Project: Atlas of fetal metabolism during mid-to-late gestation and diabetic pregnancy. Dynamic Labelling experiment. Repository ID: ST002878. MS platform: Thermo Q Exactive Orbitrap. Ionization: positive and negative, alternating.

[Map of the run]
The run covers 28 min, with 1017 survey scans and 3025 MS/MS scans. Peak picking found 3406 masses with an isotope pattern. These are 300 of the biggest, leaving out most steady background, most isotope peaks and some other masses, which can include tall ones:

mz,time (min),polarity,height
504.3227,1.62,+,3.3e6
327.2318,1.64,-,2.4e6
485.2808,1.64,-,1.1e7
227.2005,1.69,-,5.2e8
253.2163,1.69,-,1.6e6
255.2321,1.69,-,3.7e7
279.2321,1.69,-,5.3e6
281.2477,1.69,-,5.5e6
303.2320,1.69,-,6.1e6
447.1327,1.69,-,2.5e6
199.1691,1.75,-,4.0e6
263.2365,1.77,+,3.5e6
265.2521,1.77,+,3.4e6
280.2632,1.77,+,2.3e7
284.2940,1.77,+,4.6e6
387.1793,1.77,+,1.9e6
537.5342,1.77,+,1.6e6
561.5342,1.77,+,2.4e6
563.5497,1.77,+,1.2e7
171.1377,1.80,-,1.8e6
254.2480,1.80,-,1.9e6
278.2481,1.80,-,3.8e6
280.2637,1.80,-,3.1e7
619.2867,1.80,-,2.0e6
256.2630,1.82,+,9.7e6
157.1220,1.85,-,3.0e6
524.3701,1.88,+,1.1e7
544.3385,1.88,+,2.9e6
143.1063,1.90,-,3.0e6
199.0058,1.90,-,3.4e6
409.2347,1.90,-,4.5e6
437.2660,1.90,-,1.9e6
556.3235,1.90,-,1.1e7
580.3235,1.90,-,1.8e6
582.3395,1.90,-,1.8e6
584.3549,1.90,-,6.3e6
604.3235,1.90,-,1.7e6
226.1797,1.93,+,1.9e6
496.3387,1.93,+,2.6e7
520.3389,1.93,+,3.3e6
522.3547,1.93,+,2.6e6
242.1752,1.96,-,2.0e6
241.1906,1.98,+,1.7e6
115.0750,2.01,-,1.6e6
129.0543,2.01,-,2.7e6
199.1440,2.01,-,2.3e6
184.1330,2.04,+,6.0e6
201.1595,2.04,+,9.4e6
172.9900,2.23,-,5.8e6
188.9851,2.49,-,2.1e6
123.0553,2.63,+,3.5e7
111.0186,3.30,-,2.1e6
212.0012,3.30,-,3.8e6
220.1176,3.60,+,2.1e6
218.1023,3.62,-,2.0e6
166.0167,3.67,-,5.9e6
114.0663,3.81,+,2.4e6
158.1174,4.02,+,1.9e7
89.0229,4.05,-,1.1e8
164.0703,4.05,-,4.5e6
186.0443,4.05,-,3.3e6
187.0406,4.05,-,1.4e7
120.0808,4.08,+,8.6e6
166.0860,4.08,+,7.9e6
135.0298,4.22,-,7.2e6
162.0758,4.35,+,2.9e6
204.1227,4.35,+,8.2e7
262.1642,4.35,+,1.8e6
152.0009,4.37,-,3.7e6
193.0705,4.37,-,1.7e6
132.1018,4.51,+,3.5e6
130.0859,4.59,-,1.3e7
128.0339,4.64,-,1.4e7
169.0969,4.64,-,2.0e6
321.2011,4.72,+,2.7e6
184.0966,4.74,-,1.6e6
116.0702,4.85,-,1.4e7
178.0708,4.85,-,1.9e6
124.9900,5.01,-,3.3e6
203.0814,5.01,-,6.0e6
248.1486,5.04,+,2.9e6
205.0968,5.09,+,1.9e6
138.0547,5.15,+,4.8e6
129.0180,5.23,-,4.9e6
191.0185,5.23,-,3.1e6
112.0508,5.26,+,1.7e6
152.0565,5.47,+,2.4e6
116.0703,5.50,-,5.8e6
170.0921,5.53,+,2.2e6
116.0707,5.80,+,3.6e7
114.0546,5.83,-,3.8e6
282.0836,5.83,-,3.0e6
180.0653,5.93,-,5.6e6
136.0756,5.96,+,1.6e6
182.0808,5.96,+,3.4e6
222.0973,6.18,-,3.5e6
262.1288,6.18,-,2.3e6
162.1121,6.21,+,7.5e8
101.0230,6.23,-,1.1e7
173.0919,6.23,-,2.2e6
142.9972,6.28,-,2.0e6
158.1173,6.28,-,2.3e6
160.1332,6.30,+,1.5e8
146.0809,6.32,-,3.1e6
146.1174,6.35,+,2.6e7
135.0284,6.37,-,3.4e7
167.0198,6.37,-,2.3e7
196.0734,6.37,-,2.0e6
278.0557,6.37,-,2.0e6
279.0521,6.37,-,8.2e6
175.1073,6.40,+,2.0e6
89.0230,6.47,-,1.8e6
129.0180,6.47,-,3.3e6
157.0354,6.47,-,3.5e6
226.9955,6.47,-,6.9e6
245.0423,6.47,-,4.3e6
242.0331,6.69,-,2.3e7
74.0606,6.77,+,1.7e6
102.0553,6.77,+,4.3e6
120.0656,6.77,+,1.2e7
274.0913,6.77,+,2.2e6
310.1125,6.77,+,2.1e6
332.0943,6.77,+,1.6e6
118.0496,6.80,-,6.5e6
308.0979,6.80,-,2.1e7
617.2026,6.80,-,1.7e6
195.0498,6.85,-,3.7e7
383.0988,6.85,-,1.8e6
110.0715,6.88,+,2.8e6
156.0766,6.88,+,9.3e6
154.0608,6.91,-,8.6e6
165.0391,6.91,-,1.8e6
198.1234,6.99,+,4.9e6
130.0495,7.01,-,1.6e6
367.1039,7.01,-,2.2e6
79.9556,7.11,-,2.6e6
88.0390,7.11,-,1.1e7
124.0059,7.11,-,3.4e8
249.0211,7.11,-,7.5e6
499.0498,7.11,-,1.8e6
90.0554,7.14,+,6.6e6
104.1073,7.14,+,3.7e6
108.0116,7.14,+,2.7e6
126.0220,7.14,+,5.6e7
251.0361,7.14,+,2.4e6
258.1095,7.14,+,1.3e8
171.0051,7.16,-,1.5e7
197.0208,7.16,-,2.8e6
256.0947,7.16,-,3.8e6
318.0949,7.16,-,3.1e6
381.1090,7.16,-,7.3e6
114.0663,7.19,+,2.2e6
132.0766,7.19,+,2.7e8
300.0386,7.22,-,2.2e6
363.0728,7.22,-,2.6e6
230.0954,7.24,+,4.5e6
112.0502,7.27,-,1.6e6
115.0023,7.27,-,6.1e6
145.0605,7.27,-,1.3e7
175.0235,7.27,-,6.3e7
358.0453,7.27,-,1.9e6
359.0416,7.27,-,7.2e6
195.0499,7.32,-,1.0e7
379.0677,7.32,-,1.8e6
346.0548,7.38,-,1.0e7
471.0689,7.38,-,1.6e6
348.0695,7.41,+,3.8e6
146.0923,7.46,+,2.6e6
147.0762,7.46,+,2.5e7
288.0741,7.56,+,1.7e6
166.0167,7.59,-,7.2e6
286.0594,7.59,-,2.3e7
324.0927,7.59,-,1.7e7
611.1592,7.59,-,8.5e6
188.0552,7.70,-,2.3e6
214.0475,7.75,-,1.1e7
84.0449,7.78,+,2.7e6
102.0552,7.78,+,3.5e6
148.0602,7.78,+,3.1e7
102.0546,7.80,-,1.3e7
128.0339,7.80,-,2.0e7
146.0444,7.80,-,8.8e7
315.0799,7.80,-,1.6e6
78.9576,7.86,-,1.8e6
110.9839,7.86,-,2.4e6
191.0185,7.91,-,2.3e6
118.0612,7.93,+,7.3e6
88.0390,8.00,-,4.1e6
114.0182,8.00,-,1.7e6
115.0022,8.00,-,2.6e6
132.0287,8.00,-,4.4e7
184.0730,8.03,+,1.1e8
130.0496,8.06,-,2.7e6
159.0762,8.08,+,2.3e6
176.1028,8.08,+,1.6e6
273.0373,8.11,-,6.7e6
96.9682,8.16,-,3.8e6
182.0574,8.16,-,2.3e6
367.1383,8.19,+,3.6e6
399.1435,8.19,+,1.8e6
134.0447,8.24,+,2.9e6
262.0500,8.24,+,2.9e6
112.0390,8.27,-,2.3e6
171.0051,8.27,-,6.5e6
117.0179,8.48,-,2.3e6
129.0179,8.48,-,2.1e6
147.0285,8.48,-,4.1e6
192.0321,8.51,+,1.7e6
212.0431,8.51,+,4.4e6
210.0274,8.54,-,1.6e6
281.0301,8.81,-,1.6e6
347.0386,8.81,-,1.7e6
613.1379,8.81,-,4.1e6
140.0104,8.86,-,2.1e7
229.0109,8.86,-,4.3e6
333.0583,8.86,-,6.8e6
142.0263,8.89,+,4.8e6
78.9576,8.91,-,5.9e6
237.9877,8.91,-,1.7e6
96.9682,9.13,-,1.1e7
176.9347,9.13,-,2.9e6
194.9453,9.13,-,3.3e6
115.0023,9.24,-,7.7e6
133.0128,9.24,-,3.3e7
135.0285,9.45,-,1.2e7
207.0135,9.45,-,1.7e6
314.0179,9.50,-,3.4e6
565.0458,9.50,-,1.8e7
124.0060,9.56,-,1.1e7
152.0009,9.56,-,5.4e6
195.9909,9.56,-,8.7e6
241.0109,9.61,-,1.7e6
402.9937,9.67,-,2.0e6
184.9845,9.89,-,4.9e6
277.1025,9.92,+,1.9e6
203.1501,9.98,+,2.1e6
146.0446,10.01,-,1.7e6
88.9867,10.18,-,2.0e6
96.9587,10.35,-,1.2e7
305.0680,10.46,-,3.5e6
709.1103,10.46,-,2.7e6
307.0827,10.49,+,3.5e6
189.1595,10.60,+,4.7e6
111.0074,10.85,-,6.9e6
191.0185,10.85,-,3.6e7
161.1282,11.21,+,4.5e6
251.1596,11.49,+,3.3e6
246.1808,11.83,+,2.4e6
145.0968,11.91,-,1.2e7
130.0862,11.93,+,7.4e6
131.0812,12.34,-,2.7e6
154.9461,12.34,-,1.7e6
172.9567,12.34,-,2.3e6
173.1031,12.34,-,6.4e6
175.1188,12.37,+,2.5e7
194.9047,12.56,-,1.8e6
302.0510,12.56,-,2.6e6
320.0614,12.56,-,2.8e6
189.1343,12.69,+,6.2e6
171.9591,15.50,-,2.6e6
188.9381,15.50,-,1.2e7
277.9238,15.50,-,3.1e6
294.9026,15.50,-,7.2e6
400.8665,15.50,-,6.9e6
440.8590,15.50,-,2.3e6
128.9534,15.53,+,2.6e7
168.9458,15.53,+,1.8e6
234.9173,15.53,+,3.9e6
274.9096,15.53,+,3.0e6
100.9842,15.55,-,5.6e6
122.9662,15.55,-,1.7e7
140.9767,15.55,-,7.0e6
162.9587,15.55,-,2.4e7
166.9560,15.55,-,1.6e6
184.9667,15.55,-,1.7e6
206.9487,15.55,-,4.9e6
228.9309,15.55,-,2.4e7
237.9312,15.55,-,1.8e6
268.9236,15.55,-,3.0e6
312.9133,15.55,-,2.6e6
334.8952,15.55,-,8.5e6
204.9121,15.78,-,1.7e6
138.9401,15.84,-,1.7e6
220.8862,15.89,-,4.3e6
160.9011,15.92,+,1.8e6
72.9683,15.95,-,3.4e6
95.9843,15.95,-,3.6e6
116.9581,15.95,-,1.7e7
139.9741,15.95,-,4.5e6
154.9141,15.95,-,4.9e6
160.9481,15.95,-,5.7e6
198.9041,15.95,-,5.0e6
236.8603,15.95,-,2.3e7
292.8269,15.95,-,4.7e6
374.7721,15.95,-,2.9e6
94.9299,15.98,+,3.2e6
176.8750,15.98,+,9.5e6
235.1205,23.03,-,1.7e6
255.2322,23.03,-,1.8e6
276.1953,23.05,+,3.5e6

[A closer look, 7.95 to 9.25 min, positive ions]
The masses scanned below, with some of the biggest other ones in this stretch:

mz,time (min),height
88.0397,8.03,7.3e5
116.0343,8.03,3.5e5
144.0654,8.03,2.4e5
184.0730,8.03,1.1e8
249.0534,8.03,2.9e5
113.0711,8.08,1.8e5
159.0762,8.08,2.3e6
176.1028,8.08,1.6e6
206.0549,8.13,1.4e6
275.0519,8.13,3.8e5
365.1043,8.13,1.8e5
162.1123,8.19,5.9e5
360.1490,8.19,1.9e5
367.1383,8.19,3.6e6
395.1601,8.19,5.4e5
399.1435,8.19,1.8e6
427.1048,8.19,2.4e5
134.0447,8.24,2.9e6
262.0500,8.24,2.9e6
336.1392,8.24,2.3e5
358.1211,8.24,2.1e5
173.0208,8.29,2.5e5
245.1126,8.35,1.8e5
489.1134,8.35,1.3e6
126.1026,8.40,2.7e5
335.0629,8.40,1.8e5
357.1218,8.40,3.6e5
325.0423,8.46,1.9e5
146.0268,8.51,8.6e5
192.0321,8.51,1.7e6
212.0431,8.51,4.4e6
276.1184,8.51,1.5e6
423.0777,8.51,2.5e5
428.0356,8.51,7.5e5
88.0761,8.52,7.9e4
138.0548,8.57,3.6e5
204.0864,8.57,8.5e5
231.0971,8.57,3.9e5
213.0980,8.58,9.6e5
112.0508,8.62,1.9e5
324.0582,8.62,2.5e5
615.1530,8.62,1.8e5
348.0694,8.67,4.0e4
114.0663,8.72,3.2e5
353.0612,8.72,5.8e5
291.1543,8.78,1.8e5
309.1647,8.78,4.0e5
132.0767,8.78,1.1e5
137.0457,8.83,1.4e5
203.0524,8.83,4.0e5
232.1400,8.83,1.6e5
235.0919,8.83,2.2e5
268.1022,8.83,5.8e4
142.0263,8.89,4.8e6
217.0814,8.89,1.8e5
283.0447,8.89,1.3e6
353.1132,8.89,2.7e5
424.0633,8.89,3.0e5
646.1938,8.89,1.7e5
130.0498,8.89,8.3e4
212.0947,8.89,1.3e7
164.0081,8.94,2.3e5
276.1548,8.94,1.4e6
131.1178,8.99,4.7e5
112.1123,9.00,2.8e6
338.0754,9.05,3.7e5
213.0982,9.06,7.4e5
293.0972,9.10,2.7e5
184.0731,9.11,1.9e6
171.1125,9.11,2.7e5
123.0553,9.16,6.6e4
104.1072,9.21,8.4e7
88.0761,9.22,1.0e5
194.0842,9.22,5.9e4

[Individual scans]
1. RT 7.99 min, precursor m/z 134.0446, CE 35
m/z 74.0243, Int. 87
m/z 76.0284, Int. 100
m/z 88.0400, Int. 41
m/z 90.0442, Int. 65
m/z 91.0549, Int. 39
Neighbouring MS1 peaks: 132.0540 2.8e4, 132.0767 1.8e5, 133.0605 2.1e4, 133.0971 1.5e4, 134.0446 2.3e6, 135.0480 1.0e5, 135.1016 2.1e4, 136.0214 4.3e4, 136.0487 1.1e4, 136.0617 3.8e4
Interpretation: Losses from the precursor: CH2O2 to 88.0400, C2H4O2 to 74.0243. Ion formula C4H8NO4+; adduct and structure open. A better scan would help confirm this. Some main peaks are unassigned, so the spectrum may be mixed.

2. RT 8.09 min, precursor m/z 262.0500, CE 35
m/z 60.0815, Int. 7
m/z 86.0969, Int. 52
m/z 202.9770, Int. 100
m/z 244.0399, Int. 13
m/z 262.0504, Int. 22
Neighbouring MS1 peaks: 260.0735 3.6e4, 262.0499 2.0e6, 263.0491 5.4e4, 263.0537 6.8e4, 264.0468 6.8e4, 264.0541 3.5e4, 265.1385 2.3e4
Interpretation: Losses from the precursor: H2O to 244.0399, C3H9N to 202.9770. Fragments with one fitting formula: 86.0969 C5H12N+, 60.0815 C3H10N+. Ranked ion formulas (unconfirmed): C8H12N3O5S+, score 0.39; C11H13NNaO3S+, score 0.10.

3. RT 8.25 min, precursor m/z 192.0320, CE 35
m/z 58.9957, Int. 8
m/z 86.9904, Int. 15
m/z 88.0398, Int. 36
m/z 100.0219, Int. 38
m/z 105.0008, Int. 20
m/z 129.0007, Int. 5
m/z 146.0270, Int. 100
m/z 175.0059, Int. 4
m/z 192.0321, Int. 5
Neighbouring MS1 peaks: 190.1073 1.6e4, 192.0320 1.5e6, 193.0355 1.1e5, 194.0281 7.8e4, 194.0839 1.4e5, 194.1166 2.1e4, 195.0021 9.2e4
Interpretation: Losses from the precursor: CH2O2 to 146.0270. Tentatively 2-methyl-1,3-thiazolidine-2,4-dicarboxylic acid, CC1(C(=O)O)NC(C(=O)O)CS1 (C6H9NO4S, [M+H]+). (p = 0.50). Class: Carboxylic acids and derivatives.
Ranked candidates for C6H9NO4S [M+H]+:
- 50% 2-methyl-1,3-thiazolidine-2,4-dicarboxylic acid, CC1(C(=O)O)NC(C(=O)O)CS1
- 8% 2-(carboxymethyl)-1,3-thiazolidine-4-carboxylic acid, O=C(O)CC1NC(C(=O)O)CS1
- 5% 2-methyl-1,3-thiazolidine-2,5-dicarboxylic acid, CC1(C(=O)O)NCC(C(=O)O)S1
- 4% thiomorpholine-3,5-dicarboxylic acid, O=C(O)C1CSCC(C(=O)O)N1
- 33% none of these

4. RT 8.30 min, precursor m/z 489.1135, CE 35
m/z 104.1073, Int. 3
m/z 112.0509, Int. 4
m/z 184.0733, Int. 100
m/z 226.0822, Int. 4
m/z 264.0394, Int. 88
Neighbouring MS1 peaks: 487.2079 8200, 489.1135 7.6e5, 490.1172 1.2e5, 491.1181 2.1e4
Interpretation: [M+H]+, C14H26N4O11P2, C[N+](C)(C)CCOP(=O)([O-])OP(=O)(O)OCC1OC(n2ccc(N)nc2=O)C(O)C1O, Citicoline [level 2] Regioisomers cannot be ruled out by MS2. (Pyrimidine nucleotides)

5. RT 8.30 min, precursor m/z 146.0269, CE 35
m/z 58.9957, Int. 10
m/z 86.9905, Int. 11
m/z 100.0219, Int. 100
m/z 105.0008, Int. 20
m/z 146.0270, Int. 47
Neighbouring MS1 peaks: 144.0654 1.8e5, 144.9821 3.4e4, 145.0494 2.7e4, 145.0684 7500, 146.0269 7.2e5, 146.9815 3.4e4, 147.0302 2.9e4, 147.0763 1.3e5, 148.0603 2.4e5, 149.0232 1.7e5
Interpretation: Appears at about the same time as scan 3, which has this ion among its fragments, so it may be a piece formed before the scan. From this scan alone: Fragments: 105.0008 C3H5O2S+, 100.0219 C4H6NS+, 86.9905 C3H3OS+, 58.9957 C2H3S+. Ion formula C5H8NO2S+; adduct and structure open. (p = 1.00) Class: Carboxylic acids and derivatives. May be an in-source fragment.

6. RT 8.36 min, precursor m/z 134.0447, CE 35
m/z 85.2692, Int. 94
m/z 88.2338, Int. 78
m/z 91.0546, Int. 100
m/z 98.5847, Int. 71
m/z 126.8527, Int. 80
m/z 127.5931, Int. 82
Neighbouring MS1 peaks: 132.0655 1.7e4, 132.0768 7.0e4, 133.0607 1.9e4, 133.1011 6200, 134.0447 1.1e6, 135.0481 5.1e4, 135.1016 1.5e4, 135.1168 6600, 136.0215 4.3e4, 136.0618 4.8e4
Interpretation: Ion formula C4H8NO4+; adduct and structure open. A better scan would help confirm this. Some main peaks are unassigned, so the spectrum may be mixed.

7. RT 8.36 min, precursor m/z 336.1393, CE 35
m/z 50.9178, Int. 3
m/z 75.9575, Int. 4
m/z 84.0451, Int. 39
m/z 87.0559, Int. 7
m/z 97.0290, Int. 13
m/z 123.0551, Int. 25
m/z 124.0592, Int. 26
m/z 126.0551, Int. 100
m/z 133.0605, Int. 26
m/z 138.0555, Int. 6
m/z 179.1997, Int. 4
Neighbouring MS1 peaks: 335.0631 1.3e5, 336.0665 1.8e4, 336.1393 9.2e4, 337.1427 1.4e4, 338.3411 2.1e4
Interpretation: Losses from the precursor: C8H13NO5 to 133.0605. Assigned ions: 126.0551 C6H8NO2+, 84.0451 C4H6NO+. Tentatively Aspartylglycosamine, CC(=O)NC1C(NC(=O)CC(N)C(=O)O)OC(CO)C(O)C1O (C12H21N3O8, [M+H]+). (p = 0.60).
Ranked candidates for C12H21N3O8 [M+H]+:
- 60% Aspartylglycosamine, CC(=O)NC1C(NC(=O)CC(N)C(=O)O)OC(CO)C(O)C1O
- 4% CC(=O)C1(NC(=O)CC(N)C(=O)O)OC(CO)C(O)C(O)C1N
- 36% none of these

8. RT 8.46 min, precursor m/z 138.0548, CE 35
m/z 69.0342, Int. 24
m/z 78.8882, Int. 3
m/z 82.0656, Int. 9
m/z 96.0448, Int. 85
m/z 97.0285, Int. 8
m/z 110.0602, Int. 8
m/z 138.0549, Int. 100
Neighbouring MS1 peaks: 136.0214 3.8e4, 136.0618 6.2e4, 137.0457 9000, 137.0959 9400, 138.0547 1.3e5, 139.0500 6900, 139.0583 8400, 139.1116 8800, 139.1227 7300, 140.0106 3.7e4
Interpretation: Assigned product ions: 110.0602 C6H8NO+, 96.0448 C5H6NO+, 82.0656 C5H8N+, 69.0342 C4H5O+. Ion formula C7H8NO2+; adduct and structure open. (p = 1.00)

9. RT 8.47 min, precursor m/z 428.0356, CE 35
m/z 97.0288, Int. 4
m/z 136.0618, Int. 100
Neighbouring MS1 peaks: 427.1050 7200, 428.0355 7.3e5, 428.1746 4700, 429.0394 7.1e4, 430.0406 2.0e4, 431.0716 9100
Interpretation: Tentatively Adenosine 5'-diphosphate, Nc1ncnc2c1ncn2C1OC(COP(=O)(O)OP(=O)(O)O)C(O)C1O (C10H15N5O10P2, [M+H]+). (p = 0.69). Class: Purine nucleotides.
Ranked candidates for C10H15N5O10P2 [M+H]+:
- 69% Adenosine 5'-diphosphate, Nc1ncnc2c1ncn2C1OC(COP(=O)(O)OP(=O)(O)O)C(O)C1O
- 5% Adenosine 3',5'-diphosphate, Nc1ncnc2c1ncn2C1OC(COP(=O)(O)O)C(OP(=O)(O)O)C1O
- 26% none of these

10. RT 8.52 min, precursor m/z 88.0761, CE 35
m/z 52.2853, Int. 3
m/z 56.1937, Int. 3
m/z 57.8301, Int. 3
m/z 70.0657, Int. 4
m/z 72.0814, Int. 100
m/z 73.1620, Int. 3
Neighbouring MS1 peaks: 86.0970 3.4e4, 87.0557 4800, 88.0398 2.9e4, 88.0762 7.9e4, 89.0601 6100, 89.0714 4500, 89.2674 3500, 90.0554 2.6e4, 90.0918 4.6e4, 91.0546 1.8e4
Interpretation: Ion formula C4H10NO+; adduct and structure open.

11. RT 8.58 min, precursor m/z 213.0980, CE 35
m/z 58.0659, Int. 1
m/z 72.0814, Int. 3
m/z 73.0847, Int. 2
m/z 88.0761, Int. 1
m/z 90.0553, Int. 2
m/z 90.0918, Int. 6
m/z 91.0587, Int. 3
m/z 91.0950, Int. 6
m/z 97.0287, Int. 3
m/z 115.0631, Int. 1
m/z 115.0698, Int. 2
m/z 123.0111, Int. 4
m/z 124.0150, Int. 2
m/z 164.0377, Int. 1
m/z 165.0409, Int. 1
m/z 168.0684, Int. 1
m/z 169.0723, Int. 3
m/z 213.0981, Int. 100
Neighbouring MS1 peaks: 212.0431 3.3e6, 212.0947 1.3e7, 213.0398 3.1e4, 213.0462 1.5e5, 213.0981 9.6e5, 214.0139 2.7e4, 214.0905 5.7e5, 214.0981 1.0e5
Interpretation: Ion formula C7H18NO4S+; adduct and structure open. (p = 0.93) Class: Organic sulfonic acids and derivatives. The selected precursor is its M+1 isotope peak.

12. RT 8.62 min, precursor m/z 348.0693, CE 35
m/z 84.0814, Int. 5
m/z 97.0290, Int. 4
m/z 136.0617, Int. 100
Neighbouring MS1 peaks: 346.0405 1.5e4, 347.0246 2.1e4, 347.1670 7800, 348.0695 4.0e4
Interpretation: Peaks explained: 136.0617 C5H6N5+, 84.0814 C5H10N+. Tentatively adenosine 5'-monophosphate, Nc1ncnc2c1ncn2C1OC(COP(=O)(O)O)C(O)C1O (C10H14N5O7P, [M+H]+). (p = 0.54). Class: Purine nucleotides.
Ranked candidates for C10H14N5O7P [M+H]+:
- 54% adenosine 5'-monophosphate, Nc1ncnc2c1ncn2C1OC(COP(=O)(O)O)C(O)C1O
- 46% none of these

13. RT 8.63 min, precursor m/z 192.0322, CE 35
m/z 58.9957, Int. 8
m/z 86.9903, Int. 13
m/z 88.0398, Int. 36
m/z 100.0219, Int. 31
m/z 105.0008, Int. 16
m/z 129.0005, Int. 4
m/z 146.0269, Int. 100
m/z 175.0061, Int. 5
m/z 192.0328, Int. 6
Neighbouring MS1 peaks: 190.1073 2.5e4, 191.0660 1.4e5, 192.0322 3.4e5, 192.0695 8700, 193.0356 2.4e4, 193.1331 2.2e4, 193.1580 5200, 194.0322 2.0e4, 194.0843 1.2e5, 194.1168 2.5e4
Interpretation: Losses from the precursor: CH2O2 to 146.0269. Assigned product ions: 146.0269 C5H8NO2S+, 88.0398 C3H6NO2+. Tentatively 2-methyl-1,3-thiazolidine-2,4-dicarboxylic acid, CC1(C(=O)O)NC(C(=O)O)CS1 (C6H9NO4S, [M+H]+). (p = 0.50). Class: Carboxylic acids and derivatives.
Ranked candidates for C6H9NO4S [M+H]+:
- 50% 2-methyl-1,3-thiazolidine-2,4-dicarboxylic acid, CC1(C(=O)O)NC(C(=O)O)CS1
- 8% 2-(carboxymethyl)-1,3-thiazolidine-4-carboxylic acid, O=C(O)CC1NC(C(=O)O)CS1
- 5% 2-methyl-1,3-thiazolidine-2,5-dicarboxylic acid, CC1(C(=O)O)NCC(C(=O)O)S1
- 4% thiomorpholine-3,5-dicarboxylic acid, O=C(O)C1CSCC(C(=O)O)N1
- 33% none of these

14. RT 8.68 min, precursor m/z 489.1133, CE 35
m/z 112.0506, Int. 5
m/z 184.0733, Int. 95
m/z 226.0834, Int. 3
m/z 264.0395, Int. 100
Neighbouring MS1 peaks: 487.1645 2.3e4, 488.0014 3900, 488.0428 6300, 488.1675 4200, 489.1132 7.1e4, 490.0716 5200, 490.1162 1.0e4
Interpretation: Fragments: 184.0733 C5H15NO4P+, 112.0506 C4H6N3O+. Ion formula C14H27N4O11P2+; adduct and structure open. (p = 0.96) Class: Pyrimidine nucleotides.

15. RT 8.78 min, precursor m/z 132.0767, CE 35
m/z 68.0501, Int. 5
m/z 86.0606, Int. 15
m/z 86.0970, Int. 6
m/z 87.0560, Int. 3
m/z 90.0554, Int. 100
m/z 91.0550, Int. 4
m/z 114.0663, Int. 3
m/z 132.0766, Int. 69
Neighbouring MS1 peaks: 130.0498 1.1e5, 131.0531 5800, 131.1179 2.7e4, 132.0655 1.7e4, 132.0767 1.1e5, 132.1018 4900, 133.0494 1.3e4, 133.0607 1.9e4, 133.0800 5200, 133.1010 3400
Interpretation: [M+H]+ of C4H9N3O2, probably Creatine, CN(CC(=O)O)C(=N)N. (p = 0.88). Class: Carboxylic acids and derivatives.
Ranked candidates for C4H9N3O2 [M+H]+:
- 88% Creatine, CN(CC(=O)O)C(=N)N
- 12% none of these

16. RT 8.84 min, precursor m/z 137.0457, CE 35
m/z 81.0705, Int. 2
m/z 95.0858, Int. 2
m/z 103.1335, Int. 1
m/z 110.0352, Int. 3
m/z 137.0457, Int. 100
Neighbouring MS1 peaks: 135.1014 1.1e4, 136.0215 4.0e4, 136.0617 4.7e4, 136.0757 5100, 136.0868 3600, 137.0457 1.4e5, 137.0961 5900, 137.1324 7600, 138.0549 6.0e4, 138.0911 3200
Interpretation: Losses from the precursor: HCN to 110.0352. Ion C5H5N4O+, likely [M+H]+ of C5H4N4O; structure open.

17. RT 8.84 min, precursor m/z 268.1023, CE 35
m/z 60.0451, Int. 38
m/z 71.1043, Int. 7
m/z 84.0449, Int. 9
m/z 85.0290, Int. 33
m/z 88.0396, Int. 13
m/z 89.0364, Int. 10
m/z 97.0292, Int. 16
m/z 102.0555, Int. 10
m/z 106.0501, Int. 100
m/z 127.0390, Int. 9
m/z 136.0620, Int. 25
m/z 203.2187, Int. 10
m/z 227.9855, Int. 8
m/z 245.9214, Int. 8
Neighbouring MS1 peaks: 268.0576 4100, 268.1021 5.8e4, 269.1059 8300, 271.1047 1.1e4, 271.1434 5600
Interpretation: Assigned ions: 106.0501 C3H8NO3+, 97.0292 C5H5O2+, 85.0290 C4H5O2+, 60.0451 C2H6NO+. Ion C9H18NO8+, likely [M+H]+ of C9H17NO8; structure open. (p = 0.96).
Ranked candidates for C9H17NO8 [M+H]+:
- 14% O-(alpha-mannosyl)-serine, NC(COC1OC(CO)C(O)C(O)C1O)C(=O)O
- 14% O=C(O)C(CO)NC1OC(CO)C(O)C(O)C1O
- 72% none of these

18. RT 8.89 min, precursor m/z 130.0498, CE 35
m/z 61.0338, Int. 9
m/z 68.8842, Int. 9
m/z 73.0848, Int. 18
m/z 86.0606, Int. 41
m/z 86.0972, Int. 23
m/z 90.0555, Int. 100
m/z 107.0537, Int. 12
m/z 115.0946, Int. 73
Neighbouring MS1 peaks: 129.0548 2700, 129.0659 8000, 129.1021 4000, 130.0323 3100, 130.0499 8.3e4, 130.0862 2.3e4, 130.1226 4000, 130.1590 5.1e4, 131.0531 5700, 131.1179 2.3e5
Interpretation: Ion formula C5H8NO3+; adduct and structure open. May be an in-source fragment. (p = 0.94)

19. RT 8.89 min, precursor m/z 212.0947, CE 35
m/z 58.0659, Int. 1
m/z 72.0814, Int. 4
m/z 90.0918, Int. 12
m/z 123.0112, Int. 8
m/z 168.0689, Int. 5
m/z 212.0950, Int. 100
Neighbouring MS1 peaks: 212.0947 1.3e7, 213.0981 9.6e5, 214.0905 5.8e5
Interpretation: Peaks explained: 168.0689 C5H14NO3S+, 123.0112 C3H7O3S+, 90.0918 C4H12NO+. Ion formula C7H18NO4S+; adduct and structure open. (p = 1.00) Class: Organic sulfonic acids and derivatives.

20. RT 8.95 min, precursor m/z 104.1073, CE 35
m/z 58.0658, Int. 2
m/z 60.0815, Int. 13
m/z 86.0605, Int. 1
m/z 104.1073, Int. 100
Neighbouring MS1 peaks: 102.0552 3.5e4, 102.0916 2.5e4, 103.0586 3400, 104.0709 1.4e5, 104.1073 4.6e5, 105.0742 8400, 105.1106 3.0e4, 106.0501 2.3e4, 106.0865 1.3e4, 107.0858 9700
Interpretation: Losses from the precursor: C2H6O to 58.0658. Fragments: 60.0815 C3H10N+, 58.0658 C3H8N+. [M]+ of C5H14NO; a weak lead is Choline, C[N+](C)(C)CCO or something close to it. (p = 0.62). Class: Organonitrogen compounds.
Ranked candidates for C5H14NO [M]+:
- 47% Choline, C[N+](C)(C)CCO
- 53% none of these

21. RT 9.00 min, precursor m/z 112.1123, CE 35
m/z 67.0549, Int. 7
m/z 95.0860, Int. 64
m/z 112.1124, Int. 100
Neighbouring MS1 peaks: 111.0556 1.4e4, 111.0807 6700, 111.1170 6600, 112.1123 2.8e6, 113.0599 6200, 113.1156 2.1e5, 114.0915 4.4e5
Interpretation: Assigned ions: 95.0860 C7H11+, 67.0549 C5H7+. Ion formula C7H14N+; adduct and structure open. (p = 1.00)

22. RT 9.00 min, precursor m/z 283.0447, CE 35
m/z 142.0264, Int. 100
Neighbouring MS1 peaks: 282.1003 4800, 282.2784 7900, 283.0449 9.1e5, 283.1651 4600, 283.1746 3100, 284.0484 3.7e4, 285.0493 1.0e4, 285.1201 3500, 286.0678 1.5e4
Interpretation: Losses from the precursor: C2H8NO4P to 142.0264. Ion formula C4H17N2O8P2+; adduct and structure open. A better scan would help confirm this. (p = 0.91)

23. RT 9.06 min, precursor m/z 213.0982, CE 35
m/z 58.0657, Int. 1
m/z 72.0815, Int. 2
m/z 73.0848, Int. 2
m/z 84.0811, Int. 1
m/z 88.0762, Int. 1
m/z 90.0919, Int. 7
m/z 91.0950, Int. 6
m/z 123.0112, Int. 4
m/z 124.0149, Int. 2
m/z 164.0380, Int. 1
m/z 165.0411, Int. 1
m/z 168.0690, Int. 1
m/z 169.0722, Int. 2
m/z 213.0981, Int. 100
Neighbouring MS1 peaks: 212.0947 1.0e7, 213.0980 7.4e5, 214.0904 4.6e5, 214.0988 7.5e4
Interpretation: Ion formula C7H18NO4S+; adduct and structure open. (p = 0.98) Class: Organic sulfonic acids and derivatives. The selected precursor is its M+1 isotope peak.

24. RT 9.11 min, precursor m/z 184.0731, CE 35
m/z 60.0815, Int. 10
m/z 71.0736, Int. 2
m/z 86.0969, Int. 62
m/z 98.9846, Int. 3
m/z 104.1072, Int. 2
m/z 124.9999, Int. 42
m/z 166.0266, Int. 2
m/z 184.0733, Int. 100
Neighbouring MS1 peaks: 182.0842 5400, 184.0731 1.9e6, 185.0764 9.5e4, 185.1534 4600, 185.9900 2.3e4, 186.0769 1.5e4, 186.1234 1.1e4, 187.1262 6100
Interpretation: Peaks explained: 124.9999 C2H6O4P+, 86.0969 C5H12N+. Ion formula C5H15NO4P+; adduct and structure open. (p = 1.00)

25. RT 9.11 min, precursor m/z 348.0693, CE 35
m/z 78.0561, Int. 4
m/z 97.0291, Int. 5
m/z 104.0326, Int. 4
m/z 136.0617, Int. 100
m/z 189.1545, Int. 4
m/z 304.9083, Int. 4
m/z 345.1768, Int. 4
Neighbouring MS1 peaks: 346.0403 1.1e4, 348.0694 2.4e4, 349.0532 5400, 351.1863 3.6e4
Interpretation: Peaks explained: 136.0617 C5H6N5+, 97.0291 C5H5O2+. Tentatively adenosine 5'-monophosphate, Nc1ncnc2c1ncn2C1OC(COP(=O)(O)O)C(O)C1O (C10H14N5O7P, [M+H]+). (p = 0.55).
Ranked candidates for C10H14N5O7P [M+H]+:
- 55% adenosine 5'-monophosphate, Nc1ncnc2c1ncn2C1OC(COP(=O)(O)O)C(O)C1O
- 3% 2'-Adenylic acid, Nc1ncnc2c1ncn2C1OC(CO)C(O)C1OP(=O)(O)O
- 42% none of these

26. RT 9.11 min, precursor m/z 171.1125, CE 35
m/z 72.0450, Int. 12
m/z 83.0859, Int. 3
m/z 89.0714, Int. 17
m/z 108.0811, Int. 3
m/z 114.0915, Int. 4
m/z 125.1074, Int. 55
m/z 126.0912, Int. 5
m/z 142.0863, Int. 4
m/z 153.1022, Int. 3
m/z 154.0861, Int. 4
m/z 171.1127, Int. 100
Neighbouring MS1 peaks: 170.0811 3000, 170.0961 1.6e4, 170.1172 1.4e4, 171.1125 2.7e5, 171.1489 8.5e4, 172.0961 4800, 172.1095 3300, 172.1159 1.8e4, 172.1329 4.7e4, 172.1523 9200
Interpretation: Fragment formulas: 154.0861 C8H12NO2+, 126.0912 C7H12NO+, 125.1074 C7H13N2+, 114.0915 C6H12NO+, 89.0714 C3H9N2O+, 72.0450 C3H6NO+. Ion formula C8H15N2O2+; adduct and structure open. (p = 0.99)

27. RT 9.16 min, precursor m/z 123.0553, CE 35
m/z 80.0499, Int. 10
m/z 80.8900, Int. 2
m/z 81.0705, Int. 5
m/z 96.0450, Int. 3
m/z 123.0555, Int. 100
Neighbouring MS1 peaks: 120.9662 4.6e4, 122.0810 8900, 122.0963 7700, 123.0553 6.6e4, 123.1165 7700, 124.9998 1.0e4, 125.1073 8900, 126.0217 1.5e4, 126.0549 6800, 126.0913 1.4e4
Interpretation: Peaks explained: 96.0450 C5H6NO+, 80.0499 C5H6N+. Ion C6H7N2O+, likely [M+H]+ of C6H6N2O; structure open. (p = 0.92)

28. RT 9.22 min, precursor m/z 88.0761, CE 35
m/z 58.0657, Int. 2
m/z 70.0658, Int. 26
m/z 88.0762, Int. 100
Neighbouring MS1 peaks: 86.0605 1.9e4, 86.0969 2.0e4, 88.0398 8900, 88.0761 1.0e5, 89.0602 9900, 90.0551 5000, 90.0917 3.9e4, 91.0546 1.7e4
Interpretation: Losses from the precursor: H2O to 70.0658. Ion C4H10NO+, likely [M+H]+ of C4H9NO; structure open. A better scan would help confirm this. (p = 0.82).
Ranked candidates for C4H9NO [M+H]+:
- 12% Dimethylacetamide, CC(=O)N(C)C
- 5% 1-hydroxy-2,2-dimethylaziridine, CC1(C)CN1O
- 5% Isobutyramide, CC(C)C(N)=O
- 78% none of these

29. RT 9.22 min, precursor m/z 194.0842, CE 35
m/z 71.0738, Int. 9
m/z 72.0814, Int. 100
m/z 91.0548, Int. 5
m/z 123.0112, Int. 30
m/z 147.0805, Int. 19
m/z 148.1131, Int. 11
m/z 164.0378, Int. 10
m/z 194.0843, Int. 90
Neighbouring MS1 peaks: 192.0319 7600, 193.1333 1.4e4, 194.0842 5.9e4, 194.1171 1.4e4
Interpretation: Ion formula probably C7H16NO3S+. (p = 0.77)

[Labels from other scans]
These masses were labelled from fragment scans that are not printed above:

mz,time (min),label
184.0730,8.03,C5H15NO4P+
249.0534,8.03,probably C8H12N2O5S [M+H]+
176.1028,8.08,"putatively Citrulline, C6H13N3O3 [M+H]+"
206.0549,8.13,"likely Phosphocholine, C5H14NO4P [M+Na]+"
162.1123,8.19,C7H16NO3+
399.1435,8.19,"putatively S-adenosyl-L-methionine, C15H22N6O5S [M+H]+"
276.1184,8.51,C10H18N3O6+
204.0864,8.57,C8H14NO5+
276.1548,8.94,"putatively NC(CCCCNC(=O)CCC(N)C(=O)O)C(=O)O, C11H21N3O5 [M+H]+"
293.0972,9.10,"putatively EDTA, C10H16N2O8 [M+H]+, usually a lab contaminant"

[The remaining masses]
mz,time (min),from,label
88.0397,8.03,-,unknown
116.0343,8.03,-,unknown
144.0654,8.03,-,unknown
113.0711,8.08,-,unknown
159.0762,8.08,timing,probably [M+H-NH3]+ of the molecule that gives 176.1028 (putatively Citrulline)
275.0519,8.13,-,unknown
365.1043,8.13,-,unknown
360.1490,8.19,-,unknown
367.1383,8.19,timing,probably [2M+H]+ of the molecule that gives 206.0549 (likely Phosphocholine)
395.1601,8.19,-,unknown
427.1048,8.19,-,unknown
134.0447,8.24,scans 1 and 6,probably C4H8NO4+ (the spectrum may be mixed)
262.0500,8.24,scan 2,unknown
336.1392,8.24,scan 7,"tentatively Aspartylglycosamine, C12H21N3O8 [M+H]+"
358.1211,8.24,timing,probably [M+Na]+ of the molecule that gives 336.1392 (tentatively Aspartylglycosamine)
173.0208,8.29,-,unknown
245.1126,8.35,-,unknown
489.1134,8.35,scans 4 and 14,"putatively Citicoline, C14H26N4O11P2 [M+H]+"
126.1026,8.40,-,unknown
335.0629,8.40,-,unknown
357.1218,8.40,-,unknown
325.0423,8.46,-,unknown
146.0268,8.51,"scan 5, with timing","C5H8NO2S+, probably an in-source fragment of the molecule that gives 192.0321 (C6H9NO4S)"
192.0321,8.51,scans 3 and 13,"tentatively 2-methyl-1,3-thiazolidine-2,4-dicarboxylic acid, C6H9NO4S [M+H]+"
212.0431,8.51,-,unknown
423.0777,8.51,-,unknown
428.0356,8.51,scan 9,"tentatively Adenosine 5'-diphosphate, C10H15N5O10P2 [M+H]+"
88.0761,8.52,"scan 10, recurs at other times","probably C4H10NO+ (perhaps background, or a peak's tail)"
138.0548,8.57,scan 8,C7H8NO2+
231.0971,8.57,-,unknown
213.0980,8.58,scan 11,perhaps an isotope peak of C7H18NO4S+
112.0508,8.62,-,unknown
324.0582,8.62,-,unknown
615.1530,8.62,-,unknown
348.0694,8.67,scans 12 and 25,"tentatively adenosine 5'-monophosphate, C10H14N5O7P [M+H]+"
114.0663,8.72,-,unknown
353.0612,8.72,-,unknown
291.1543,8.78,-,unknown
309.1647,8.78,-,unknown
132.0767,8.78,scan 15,"likely Creatine, C4H9N3O2 [M+H]+"
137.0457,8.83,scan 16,probably C5H4N4O [M+H]+
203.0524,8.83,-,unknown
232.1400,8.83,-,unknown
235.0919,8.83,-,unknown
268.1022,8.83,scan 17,probably C9H17NO8 [M+H]+
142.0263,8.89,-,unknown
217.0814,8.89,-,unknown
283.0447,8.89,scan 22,probably C4H17N2O8P2+
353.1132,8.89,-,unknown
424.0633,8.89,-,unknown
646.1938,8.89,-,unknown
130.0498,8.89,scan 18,probably C5H8NO3+
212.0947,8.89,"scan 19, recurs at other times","C7H18NO4S+ (perhaps background, or a peak's tail)"
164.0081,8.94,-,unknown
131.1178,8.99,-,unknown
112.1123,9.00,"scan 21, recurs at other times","C7H14N+ (perhaps background, or a peak's tail)"
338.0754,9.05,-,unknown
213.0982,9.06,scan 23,perhaps an isotope peak of C7H18NO4S+
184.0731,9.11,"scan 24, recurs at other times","C5H15NO4P+ (perhaps background, or a peak's tail)"
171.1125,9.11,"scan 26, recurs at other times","C8H15N2O2+ (perhaps background, or a peak's tail)"
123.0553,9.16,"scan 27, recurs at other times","probably C6H6N2O [M+H]+ (perhaps background, or a peak's tail)"
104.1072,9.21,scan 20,"tentatively Choline or an isomer, C5H14NO [M]+"
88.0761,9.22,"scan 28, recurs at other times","probably C4H9NO [M+H]+ (perhaps background, or a peak's tail)"
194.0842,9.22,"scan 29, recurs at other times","tentatively C7H16NO3S+ (perhaps background, or a peak's tail)"

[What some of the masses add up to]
- At 8.08 min, 2 masses probably come from one molecule, putatively Citrulline (C6H13N3O3): 176.1028 [M+H]+ and 159.0762 [M+H-NH3]+.
- At 8.13 min, 2 masses probably come from one molecule, likely Phosphocholine (C5H14NO4P): 206.0549 [M+Na]+ and 367.1383 [2M+H]+.
- At 8.24 min, 2 masses probably come from one molecule, tentatively Aspartylglycosamine (C12H21N3O8): 336.1392 [M+H]+ and 358.1211 [M+Na]+.
- At 8.51 min, 2 masses probably come from one molecule, tentatively 2-methyl-1,3-thiazolidine-2,4-dicarboxylic acid (C6H9NO4S): 192.0321 [M+H]+ and 146.0268 fragment.